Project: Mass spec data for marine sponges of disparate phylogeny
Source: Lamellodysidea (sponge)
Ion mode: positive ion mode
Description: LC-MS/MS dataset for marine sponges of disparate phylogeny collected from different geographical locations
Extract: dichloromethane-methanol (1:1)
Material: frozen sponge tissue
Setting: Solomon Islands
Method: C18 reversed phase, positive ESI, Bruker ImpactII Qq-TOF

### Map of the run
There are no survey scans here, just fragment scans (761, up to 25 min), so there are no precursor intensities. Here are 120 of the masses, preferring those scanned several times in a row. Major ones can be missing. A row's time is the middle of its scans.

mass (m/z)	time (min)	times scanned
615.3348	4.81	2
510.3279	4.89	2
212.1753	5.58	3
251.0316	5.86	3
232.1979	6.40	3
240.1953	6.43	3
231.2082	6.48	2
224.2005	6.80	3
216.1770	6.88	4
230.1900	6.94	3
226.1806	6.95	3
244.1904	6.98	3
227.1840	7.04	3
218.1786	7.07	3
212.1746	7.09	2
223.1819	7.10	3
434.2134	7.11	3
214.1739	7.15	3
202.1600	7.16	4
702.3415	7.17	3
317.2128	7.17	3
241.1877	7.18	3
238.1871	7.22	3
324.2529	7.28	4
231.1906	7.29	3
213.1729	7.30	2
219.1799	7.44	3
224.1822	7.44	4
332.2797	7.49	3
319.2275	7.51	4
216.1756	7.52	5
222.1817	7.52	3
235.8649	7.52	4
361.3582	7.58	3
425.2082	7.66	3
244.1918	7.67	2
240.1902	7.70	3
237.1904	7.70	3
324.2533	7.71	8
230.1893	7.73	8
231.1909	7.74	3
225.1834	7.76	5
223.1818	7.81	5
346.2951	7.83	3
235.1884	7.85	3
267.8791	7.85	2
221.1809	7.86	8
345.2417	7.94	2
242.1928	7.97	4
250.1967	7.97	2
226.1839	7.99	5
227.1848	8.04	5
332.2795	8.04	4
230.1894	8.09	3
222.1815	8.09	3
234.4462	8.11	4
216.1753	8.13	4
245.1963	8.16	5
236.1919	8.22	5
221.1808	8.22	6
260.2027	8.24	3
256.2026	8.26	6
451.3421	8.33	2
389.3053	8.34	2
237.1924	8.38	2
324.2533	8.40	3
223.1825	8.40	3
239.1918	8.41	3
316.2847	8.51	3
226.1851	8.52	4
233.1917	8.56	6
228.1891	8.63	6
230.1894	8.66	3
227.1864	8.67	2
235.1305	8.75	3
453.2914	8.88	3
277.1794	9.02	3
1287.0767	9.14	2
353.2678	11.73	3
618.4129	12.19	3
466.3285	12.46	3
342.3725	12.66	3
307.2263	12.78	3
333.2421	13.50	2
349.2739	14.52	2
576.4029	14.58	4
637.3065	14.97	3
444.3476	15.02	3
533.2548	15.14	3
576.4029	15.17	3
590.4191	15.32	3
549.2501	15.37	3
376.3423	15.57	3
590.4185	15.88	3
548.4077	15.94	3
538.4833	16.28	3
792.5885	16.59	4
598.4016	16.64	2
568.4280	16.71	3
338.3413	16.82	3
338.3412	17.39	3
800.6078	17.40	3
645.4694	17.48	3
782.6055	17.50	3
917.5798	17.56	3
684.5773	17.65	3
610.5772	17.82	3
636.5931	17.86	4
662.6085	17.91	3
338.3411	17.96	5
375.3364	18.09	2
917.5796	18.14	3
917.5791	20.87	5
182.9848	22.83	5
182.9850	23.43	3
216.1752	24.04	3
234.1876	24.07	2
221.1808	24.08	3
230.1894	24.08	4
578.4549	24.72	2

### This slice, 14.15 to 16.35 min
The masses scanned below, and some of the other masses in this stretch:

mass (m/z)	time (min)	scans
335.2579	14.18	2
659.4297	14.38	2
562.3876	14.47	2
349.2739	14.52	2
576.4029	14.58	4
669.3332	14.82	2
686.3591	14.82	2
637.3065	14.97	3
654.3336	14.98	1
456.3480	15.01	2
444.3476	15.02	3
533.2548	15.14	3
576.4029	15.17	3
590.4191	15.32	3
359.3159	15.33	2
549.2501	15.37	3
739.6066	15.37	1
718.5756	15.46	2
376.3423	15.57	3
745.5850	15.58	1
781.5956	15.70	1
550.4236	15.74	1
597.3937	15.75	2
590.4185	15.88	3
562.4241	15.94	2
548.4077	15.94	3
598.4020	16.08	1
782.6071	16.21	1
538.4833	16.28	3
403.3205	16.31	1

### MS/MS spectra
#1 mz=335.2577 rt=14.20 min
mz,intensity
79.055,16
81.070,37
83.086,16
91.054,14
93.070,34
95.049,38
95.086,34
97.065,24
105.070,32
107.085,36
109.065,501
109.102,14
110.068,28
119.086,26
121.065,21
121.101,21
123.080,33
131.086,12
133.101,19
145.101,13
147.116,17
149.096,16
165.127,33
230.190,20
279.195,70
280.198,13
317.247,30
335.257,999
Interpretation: Composition C21H35O3+; not identified further. Confidence 1.00.
Peaks:
- 335.257 C21H35O3+ (precursor)
- 317.247 C21H33O2+
- 279.195 C17H27O3+
- 165.127 C11H17O+
- 123.080 C8H11O+
- 121.101 C9H13+
- 121.065 C8H9O+
- 119.086 C9H11+
- 109.065 C7H9O+
- 107.085 C8H11+
- 105.070 C8H9+
- 97.065 C6H9O+
- 95.086 C7H11+
- 95.049 C6H7O+
- 93.070 C7H9+
- 81.070 C6H9+

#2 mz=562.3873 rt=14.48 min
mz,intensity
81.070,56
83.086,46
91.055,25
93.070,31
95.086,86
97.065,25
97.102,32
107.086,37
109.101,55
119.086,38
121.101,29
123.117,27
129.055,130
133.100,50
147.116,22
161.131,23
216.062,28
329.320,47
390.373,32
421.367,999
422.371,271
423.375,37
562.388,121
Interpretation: lysophosphatidylethanolamine; LPE 24:2; C29H56NO7P; [M+H]+. Double-bond position and branching are not determined.
Peaks:
- 562.388 C29H57NO7P+ (precursor)
- 421.367 C27H49O3+
- 329.320 C24H41+
- 129.055 C6H9O3+
- 109.101 C8H13+
- 95.086 C7H11+
- 83.086 C6H11+
- 81.070 C6H9+

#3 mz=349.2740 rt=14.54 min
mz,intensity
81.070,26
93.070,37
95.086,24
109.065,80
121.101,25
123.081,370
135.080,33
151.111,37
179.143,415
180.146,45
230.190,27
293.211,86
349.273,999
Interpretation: C22H37O3+; most likely C22H36O3 as [M+H]+. No structure assigned. Confidence 0.80.
Structure candidates for C22H36O3 [M+H]+, most likely first:
- 12,15-Epoxy-13,14-dimethyleicosa-10,12,14-trienoic acid, CCCCCc1oc(C=CCCCCCCCCC(=O)O)c(C)c1C (0.36)
- not listed (0.64)
Peaks:
- 349.273 C22H37O3+ (precursor)
- 293.211 C18H29O3+
- 179.143 C12H19O+
- 151.111 C10H15O+
- 135.080 C9H11O+
- 123.081 C8H11O+
- 121.101 C9H13+
- 109.065 C7H9O+
- 95.086 C7H11+
- 93.070 C7H9+
- 81.070 C6H9+

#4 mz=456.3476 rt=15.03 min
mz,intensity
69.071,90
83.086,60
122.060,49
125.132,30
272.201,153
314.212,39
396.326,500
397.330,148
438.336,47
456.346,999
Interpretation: C29H46NO3+; most likely C29H45NO3 as [M+H]+. No structure assigned. Confidence 0.80.
Peaks:
- 456.346 C29H46NO3+ (precursor)
- 438.336 C29H44NO2+
- 396.326 C27H42NO+
- 314.212 C20H28NO2+
- 272.201 C18H26NO+
- 125.132 C9H17+
- 122.060 C7H8NO+
- 83.086 C6H11+
- 69.071 C5H9+

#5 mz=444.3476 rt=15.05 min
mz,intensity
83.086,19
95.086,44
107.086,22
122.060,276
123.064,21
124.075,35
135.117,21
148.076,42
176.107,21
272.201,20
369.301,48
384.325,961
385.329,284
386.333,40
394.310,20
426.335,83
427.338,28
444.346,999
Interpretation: Tentative composition C28H46NO3+. A better scan would help confirm this. Confidence 0.65.
Peaks:
- 444.346 C28H46NO3+ (precursor)
- 426.335 C28H44NO2+
- 384.325 C26H42NO+
- 148.076 C9H10NO+
- 122.060 C7H8NO+
- 95.086 C7H11+

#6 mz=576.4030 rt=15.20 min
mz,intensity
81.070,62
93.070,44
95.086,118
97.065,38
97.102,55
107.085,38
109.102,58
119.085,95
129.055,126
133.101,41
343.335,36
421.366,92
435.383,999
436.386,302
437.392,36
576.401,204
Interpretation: Composition C30H59NO7P+; not identified further. Confidence 0.97. Likely class: Glycerophospholipids.
Peaks:
- 576.401 C30H59NO7P+ (precursor)
- 435.383 C28H51O3+
- 421.366 C27H49O3+
- 129.055 C6H9O3+
- 119.085 C9H11+
- 109.102 C8H13+
- 97.102 C7H13+
- 95.086 C7H11+
- 93.070 C7H9+
- 81.070 C6H9+

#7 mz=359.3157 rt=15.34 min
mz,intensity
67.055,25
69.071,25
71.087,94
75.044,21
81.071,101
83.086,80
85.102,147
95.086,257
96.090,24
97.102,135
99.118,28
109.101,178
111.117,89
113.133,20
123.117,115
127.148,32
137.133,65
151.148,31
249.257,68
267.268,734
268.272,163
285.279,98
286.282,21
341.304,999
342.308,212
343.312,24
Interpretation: Level 3: C21H42O4 | [M+H]+ | MG 18:0 or isomer. The spectrum gives chain length, not branching or attachment site.
Peaks:
- 341.304 C21H41O3+
- 285.279 C18H37O2+
- 267.268 C18H35O+
- 249.257 C18H33+
- 151.148 C11H19+
- 137.133 C10H17+
- 123.117 C9H15+
- 111.117 C8H15+
- 109.101 C8H13+
- 99.118 C7H15+
- 97.102 C7H13+
- 95.086 C7H11+
- 85.102 C6H13+
- 83.086 C6H11+
- 81.071 C6H9+
- 75.044 C3H7O2+
- 69.071 C5H9+
- 67.055 C5H7+

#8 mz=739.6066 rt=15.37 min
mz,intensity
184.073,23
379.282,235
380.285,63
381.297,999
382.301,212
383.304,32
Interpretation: Appears at about the same time as scan 7, and together they fit one molecule, C21H42O4, as [M+H]+ there and [2M+Na]+ here. So this ion is probably C42H84NaO8+.
Peaks:
- 381.297 C21H42NaO4+
- 379.282 C21H40NaO4+

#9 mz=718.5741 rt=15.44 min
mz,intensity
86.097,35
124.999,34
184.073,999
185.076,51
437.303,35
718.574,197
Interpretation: Lipid: PC O-32:1 (C40H80NO7P, [M+H]+).
Peaks:
- 718.574 C40H81NO7P+ (precursor)
- 184.073 C5H15NO4P+

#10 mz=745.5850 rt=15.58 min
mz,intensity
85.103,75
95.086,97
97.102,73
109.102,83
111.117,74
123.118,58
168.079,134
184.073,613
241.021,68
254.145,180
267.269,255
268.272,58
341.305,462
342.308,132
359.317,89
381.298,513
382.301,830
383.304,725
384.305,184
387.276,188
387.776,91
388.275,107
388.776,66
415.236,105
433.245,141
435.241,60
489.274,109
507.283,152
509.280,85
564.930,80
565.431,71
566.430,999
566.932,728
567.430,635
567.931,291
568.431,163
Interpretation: Fragments with one fitting formula: 111.117 C8H15+, 97.102 C7H13+, 95.086 C7H11+.

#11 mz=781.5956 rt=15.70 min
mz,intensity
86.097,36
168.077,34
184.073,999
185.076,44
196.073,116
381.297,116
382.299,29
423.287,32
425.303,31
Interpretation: Tentative composition C45H83NO7P+.

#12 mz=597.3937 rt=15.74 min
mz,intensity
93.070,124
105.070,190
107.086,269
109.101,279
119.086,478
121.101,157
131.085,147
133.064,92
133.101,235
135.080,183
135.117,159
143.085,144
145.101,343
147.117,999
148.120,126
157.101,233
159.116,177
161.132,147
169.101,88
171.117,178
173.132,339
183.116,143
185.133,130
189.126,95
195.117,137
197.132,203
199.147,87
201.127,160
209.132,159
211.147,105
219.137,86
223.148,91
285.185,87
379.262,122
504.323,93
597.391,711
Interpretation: Composition C40H53O4+; not identified further. Confidence 1.00. Likely class: Prenol lipids.
Peaks:
- 597.391 C40H53O4+ (precursor)
- 379.262 C26H35O2+
- 285.185 C19H25O2+
- 223.148 C17H19+
- 219.137 C14H19O2+
- 211.147 C16H19+
- 209.132 C16H17+
- 201.127 C14H17O+
- 199.147 C15H19+
- 197.132 C15H17+
- 195.117 C15H15+
- 189.126 C13H17O+
- 185.133 C14H17+
- 183.116 C14H15+
- 173.132 C13H17+
- 171.117 C13H15+
- 169.101 C13H13+
- 161.132 C12H17+
- 159.116 C12H15+
- 157.101 C12H13+
- 147.117 C11H15+
- 145.101 C11H13+
- 143.085 C11H11+
- 135.117 C10H15+
- 135.080 C9H11O+
- 133.064 C9H9O+
- 131.085 C10H11+
- 121.101 C9H13+
- 119.086 C9H11+
- 109.101 C8H13+
- 107.086 C8H11+
- 105.070 C8H9+
- 93.070 C7H9+

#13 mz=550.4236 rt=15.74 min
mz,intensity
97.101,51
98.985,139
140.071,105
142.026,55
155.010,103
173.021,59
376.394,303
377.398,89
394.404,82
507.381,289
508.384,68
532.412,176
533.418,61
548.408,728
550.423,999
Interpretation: Composition C29H61NO6P+; not identified further. Confidence 0.96. Likely class: Glycerophospholipids.
Peaks:
- 550.423 C29H61NO6P+ (precursor)
- 532.412 C29H59NO5P+
- 507.381 C27H56O6P+
- 394.404 C26H52NO+
- 376.394 C26H50N+
- 173.021 C3H10O6P+
- 155.010 C3H8O5P+
- 142.026 C2H9NO4P+
- 140.071 C7H10NO2+
- 98.985 H4O4P+
- 97.101 C7H13+

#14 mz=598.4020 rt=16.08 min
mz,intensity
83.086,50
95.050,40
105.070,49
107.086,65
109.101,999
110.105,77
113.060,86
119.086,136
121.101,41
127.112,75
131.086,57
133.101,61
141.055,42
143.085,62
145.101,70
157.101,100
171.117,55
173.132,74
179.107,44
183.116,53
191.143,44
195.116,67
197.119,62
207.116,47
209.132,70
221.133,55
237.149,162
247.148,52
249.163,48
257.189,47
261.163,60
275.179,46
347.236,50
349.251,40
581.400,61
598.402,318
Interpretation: Fragments with one fitting formula: 173.132 C13H17+, 171.117 C13H15+, 157.101 C12H13+, 145.101 C11H13+, 143.085 C11H11+, 131.086 C10H11+, 127.112 C8H15O+, 119.086 C9H11+, 113.060 C6H9O2+, 109.101 C8H13+, 107.086 C8H11+.

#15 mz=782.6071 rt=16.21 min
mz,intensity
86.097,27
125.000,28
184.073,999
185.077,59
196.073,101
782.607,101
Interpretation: Tentative composition C45H85NO7P+. Confidence 0.85.
Peaks:
- 782.607 C45H85NO7P+ (precursor)
- 196.073 C6H15NO4P+
- 184.073 C5H15NO4P+

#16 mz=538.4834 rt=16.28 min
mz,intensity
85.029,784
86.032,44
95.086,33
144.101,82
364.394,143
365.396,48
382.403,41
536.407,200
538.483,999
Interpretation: Composition C33H64NO4+; not identified further. Confidence 0.94.
Peaks:
- 538.483 C33H64NO4+ (precursor)
- 382.403 C25H52NO+
- 364.394 C25H50N+
- 144.101 C7H14NO2+
- 95.086 C7H11+
- 85.029 C4H5O2+

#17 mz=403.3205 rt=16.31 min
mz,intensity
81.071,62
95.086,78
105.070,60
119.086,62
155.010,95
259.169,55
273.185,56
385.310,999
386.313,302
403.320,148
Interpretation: Composition C26H43O3+; not identified further. Confidence 0.99.
Peaks:
- 403.320 C26H43O3+ (precursor)
- 385.310 C26H41O2+
- 273.185 C18H25O2+
- 259.169 C17H23O2+
- 119.086 C9H11+
- 105.070 C8H9+
- 95.086 C7H11+
- 81.071 C6H9+

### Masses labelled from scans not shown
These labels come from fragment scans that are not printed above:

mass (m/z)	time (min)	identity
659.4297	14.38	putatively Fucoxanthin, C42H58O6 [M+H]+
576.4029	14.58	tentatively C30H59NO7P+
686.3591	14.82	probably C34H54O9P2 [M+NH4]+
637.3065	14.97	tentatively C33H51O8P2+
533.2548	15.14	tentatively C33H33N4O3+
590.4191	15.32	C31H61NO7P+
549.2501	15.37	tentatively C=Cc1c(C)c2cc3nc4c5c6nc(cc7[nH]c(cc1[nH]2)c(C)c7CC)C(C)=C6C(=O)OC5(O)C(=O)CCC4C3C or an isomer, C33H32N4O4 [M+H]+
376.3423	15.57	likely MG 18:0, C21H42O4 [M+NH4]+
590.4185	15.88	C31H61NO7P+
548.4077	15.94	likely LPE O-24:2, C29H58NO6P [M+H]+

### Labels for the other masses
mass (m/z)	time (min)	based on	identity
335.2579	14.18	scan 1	C21H35O3+
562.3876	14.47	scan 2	LPE 24:2, C29H56NO7P [M+H]+
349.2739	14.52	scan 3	probably C22H36O3 [M+H]+
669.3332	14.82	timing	probably [M+H]+ of the molecule that gives 686.3591 (C34H54O9P2)
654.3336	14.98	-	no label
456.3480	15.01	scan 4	probably C29H45NO3 [M+H]+
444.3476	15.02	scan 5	tentatively C28H46NO3+
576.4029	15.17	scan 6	C30H59NO7P+
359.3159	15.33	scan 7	tentatively MG 18:0 or an isomer, C21H42O4 [M+H]+
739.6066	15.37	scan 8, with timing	probably [2M+Na]+ of the molecule that gives 359.3159 (tentatively MG 18:0 or an isomer)
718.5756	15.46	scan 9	PC O-32:1, C40H80NO7P [M+H]+
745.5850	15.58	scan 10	no label
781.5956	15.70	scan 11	perhaps an isotope peak of C45H83NO7P+
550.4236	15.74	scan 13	C29H61NO6P+
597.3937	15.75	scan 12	C40H53O4+
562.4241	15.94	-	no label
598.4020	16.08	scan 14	no label
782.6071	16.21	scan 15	tentatively C45H85NO7P+
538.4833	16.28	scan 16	C33H64NO4+
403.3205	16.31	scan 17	C26H43O3+

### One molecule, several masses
- At 14.82 min, 2 masses probably come from one molecule, C34H54O9P2: 686.3591 [M+NH4]+ and 669.3332 [M+H]+.
- At 15.33 min, 2 masses probably come from one molecule, tentatively MG 18:0 or an isomer (C21H42O4): 359.3159 [M+H]+ and 739.6066 [2M+Na]+.